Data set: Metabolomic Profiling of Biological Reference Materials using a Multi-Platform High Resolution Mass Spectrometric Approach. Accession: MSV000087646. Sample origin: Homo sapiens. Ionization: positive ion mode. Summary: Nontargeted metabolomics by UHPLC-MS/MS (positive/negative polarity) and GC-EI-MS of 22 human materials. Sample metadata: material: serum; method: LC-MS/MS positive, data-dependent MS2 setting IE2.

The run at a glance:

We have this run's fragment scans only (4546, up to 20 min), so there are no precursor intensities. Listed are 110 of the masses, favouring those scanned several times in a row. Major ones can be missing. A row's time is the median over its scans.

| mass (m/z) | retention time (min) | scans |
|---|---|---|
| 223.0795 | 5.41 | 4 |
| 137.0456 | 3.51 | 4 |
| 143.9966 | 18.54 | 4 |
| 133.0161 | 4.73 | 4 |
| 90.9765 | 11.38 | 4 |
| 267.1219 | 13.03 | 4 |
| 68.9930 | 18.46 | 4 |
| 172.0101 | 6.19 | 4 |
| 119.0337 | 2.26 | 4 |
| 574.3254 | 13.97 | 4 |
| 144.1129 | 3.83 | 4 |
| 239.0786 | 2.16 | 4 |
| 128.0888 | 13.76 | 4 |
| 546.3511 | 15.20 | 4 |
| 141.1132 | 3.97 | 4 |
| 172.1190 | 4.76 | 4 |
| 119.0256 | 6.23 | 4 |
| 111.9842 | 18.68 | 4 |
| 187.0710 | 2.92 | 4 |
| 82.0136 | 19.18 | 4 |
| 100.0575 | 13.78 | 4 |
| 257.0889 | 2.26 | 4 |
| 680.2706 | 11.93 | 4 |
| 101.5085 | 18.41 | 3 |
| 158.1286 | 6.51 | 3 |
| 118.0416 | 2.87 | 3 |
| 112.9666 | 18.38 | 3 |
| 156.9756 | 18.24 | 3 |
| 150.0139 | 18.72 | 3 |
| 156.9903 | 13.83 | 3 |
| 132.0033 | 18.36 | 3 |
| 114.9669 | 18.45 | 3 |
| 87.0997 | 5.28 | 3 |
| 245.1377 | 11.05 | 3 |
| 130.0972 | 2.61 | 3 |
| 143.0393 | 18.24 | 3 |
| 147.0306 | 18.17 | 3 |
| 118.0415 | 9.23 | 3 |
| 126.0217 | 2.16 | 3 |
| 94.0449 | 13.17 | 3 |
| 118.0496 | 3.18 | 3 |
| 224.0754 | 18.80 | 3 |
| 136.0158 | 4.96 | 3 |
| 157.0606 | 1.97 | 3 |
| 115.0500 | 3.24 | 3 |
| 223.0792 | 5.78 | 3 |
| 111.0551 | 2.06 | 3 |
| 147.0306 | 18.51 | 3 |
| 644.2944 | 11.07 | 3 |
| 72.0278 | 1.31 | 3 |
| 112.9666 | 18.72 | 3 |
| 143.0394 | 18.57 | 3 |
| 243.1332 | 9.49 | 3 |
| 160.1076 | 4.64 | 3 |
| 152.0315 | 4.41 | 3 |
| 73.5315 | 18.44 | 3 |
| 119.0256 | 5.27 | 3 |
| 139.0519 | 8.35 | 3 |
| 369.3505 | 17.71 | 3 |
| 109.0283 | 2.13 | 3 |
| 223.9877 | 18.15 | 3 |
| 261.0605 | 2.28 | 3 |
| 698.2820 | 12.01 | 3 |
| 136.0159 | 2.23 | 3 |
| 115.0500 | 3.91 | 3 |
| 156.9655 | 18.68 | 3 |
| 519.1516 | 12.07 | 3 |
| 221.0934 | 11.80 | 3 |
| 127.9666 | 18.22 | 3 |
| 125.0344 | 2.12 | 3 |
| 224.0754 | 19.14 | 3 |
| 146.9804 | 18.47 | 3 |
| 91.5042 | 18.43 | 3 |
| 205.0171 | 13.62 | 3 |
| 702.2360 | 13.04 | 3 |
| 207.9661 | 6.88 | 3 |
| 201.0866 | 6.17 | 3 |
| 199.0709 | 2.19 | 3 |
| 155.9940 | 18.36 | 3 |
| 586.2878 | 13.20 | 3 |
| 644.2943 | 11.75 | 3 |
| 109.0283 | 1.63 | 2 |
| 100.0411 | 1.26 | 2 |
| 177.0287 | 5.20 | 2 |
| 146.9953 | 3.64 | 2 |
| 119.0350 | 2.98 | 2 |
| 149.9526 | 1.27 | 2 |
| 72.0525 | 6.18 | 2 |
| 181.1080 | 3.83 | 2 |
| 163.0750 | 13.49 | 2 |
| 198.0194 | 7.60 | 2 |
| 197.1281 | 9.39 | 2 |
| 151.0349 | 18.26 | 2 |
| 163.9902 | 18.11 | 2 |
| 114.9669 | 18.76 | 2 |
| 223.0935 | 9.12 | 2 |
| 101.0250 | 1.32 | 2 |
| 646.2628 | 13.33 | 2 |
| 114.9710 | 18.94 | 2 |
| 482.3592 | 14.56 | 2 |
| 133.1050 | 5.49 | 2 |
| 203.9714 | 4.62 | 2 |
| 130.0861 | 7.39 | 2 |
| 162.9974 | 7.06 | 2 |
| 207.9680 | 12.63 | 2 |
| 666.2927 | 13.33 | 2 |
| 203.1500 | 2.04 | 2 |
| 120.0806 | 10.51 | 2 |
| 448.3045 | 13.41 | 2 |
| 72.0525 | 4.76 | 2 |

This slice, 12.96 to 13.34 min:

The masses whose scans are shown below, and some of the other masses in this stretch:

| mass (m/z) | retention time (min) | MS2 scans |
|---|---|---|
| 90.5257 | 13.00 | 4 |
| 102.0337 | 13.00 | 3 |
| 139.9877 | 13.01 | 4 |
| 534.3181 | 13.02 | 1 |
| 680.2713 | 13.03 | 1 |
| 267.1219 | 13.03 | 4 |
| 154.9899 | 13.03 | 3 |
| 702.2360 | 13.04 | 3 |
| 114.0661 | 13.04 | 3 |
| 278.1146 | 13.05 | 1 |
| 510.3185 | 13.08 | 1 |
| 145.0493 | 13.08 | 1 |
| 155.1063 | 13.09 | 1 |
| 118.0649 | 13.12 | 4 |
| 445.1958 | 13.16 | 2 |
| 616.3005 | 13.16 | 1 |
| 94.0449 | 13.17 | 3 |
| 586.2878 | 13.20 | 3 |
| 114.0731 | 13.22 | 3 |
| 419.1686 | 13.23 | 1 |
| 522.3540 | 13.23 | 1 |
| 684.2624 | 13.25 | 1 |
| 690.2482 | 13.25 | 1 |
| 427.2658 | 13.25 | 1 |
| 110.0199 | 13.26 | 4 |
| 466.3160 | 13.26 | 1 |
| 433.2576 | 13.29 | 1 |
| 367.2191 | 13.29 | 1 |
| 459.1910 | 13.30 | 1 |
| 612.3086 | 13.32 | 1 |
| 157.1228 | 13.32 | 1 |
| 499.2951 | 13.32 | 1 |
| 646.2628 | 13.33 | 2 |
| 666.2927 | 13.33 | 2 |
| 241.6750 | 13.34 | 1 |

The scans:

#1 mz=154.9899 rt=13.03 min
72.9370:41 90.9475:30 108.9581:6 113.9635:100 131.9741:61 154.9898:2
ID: Reads as inorganic or metal-containing ion.

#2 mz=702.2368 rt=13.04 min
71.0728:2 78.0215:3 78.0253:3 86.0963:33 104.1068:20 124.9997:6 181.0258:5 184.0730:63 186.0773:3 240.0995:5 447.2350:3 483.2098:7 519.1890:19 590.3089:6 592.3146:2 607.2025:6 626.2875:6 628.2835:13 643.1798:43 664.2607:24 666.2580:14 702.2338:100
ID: Small ions: 104.1068 C5H14NO+, 86.0963 C5H12N+. Formula: undetermined. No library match.

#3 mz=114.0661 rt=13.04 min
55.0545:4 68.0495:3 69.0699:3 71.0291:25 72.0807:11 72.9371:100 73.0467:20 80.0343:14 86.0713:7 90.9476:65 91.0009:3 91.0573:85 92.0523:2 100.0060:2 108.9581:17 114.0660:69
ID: Best ion formula, uncertain: C4H8N3O+. The call may need more than this one scan. Some main peaks are unassigned, so the spectrum may be mixed.

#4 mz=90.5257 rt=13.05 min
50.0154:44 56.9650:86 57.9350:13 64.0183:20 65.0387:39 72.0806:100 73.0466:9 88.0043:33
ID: Formula: undetermined. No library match.

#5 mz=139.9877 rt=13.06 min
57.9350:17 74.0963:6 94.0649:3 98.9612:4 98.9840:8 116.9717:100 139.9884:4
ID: Reads as inorganic or metal-containing ion.

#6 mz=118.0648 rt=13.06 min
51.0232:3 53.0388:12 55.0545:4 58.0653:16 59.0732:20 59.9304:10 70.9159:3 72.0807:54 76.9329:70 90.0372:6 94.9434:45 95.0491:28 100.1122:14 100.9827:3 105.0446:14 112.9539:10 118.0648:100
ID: Ion formula C8H8N+; adduct and structure open.

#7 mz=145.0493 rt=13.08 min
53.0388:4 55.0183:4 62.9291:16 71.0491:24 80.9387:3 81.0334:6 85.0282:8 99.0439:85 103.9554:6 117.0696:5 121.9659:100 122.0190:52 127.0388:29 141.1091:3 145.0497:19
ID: Ion formula C6H9O4+; adduct and structure open.

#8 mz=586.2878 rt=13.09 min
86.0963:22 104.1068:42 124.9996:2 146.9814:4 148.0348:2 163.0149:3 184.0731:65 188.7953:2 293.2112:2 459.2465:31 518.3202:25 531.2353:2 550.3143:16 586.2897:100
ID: Small ions: 104.1068 C5H14NO+, 86.0963 C5H12N+. Formula: undetermined. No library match.

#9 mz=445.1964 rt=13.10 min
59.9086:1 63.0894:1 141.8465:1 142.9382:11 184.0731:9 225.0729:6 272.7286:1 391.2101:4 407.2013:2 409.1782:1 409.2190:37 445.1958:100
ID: Best ion formula, uncertain: C20H35ClNaO7+.
Fragment ions:
142.9382: CClO6+
225.0729: C9H14NaO5+
409.2190: C20H34NaO7+ loss of HCl
445.1958: C20H35ClNaO7+ precursor

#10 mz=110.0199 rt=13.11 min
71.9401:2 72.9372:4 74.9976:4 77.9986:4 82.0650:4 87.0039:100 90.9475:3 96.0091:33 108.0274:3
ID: Reads as inorganic or metal-containing ion.

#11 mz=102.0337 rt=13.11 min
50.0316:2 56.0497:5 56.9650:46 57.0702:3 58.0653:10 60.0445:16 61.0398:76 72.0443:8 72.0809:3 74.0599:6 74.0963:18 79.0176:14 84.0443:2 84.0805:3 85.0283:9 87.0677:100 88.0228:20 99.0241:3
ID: Formula: undetermined. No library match.

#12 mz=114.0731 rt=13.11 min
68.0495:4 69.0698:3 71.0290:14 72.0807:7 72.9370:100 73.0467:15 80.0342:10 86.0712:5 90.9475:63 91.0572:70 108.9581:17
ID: Formula: undetermined. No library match.

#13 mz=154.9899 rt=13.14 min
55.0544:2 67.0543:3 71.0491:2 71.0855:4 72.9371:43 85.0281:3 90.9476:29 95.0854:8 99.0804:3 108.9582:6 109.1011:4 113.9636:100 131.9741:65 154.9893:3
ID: Reads as inorganic or metal-containing ion.

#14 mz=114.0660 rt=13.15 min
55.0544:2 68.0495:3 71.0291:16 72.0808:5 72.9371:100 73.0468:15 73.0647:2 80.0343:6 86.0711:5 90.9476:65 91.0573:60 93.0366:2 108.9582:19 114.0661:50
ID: Best ion formula, uncertain: C4H8N3O+. The call may need more than this one scan. Some main peaks are unassigned, so the spectrum may be mixed.

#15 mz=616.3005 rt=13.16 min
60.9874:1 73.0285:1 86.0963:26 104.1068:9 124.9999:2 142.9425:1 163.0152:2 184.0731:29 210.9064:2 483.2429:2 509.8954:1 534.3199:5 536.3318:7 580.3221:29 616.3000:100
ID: Small ions: 104.1068 C5H14NO+, 86.0963 C5H12N+. Formula: undetermined. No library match.

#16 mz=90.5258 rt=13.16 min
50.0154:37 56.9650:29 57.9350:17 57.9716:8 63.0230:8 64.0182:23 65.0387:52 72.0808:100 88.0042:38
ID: Formula: undetermined. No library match.

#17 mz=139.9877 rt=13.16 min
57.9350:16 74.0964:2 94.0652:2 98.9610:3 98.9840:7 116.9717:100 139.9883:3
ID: Reads as inorganic or metal-containing ion.

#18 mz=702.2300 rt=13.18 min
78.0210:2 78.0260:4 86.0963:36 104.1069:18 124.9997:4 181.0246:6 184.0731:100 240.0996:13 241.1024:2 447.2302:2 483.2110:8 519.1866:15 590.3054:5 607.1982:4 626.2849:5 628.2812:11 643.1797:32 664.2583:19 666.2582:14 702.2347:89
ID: Small ions: 104.1069 C5H14NO+, 86.0963 C5H12N+. Formula: undetermined. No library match.

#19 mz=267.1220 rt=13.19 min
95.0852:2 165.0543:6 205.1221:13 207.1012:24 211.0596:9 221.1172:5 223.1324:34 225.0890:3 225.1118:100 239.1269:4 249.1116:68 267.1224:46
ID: Ion formula C14H19O5+; adduct and structure open.
Fragment ions:
165.0543: C9H9O3+
205.1221: C13H17O2+ loss of CH2O3
207.1012: C12H15O3+ loss of C2H4O2
211.0596: C10H11O5+ loss of C4H8
221.1172: C13H17O3+ loss of CH2O2
223.1324: C13H19O3+ loss of CO2
225.1118: C12H17O4+ loss of C2H2O
239.1269: C13H19O4+ loss of CO
249.1116: C14H17O4+ loss of H2O
267.1224: C14H19O5+ precursor

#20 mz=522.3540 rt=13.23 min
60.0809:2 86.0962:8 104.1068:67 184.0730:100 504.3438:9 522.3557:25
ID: Level 3: LPC 18:1 | C26H52NO7P | [M+H]+.
Fragment ions:
86.0962: C5H12N+
104.1068: C5H14NO+
184.0730: C5H15NO4P+
504.3438: C26H51NO6P+ loss of H2O
522.3557: C26H53NO7P+ precursor

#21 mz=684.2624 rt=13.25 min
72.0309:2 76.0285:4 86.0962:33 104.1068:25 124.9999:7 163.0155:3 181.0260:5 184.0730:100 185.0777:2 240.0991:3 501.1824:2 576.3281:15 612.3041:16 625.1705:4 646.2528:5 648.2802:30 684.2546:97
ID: Small ions: 104.1068 C5H14NO+, 86.0962 C5H12N+. Formula: undetermined. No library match.

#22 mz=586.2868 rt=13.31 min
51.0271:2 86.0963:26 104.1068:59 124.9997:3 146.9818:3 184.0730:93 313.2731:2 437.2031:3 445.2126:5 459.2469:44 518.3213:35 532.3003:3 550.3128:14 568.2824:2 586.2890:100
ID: Small ions: 104.1068 C5H14NO+, 86.0963 C5H12N+. Formula: undetermined. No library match.

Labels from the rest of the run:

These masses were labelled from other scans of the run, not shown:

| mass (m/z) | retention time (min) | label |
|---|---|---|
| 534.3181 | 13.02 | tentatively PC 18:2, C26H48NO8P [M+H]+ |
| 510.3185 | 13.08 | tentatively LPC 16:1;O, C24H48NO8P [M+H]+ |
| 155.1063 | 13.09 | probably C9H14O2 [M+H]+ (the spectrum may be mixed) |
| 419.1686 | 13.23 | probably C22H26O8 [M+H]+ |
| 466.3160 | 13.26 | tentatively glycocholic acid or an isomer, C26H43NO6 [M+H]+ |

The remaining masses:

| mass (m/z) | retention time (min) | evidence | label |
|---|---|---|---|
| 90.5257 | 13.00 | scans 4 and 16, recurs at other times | not assigned (perhaps background, or a peak's tail) |
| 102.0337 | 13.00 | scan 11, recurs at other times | not assigned (perhaps background, or a peak's tail) |
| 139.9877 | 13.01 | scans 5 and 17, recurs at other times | probably an inorganic or metal-containing ion (perhaps background, or a peak's tail) |
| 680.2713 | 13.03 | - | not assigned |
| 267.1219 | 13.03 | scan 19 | C14H19O5+ |
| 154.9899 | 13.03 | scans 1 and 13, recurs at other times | probably an inorganic or metal-containing ion (perhaps background, or a peak's tail) |
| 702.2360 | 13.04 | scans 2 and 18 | not assigned |
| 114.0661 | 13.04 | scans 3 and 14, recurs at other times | tentatively C4H8N3O+ (the spectrum may be mixed) (perhaps background, or a peak's tail) |
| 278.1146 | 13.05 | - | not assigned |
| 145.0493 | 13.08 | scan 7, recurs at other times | probably C6H9O4+ (perhaps background, or a peak's tail) |
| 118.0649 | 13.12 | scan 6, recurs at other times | probably C8H8N+ (perhaps background, or a peak's tail) |
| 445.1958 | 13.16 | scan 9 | tentatively C20H35ClNaO7+ |
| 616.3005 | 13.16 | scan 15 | not assigned |
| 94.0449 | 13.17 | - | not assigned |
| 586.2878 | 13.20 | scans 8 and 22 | not assigned |
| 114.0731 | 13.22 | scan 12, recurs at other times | not assigned (perhaps background, or a peak's tail) |
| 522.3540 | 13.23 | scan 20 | LPC 18:1, C26H52NO7P [M+H]+ |
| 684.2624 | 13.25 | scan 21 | not assigned |
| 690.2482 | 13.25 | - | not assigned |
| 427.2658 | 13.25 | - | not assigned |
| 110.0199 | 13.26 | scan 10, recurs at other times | probably an inorganic or metal-containing ion (perhaps background, or a peak's tail) |
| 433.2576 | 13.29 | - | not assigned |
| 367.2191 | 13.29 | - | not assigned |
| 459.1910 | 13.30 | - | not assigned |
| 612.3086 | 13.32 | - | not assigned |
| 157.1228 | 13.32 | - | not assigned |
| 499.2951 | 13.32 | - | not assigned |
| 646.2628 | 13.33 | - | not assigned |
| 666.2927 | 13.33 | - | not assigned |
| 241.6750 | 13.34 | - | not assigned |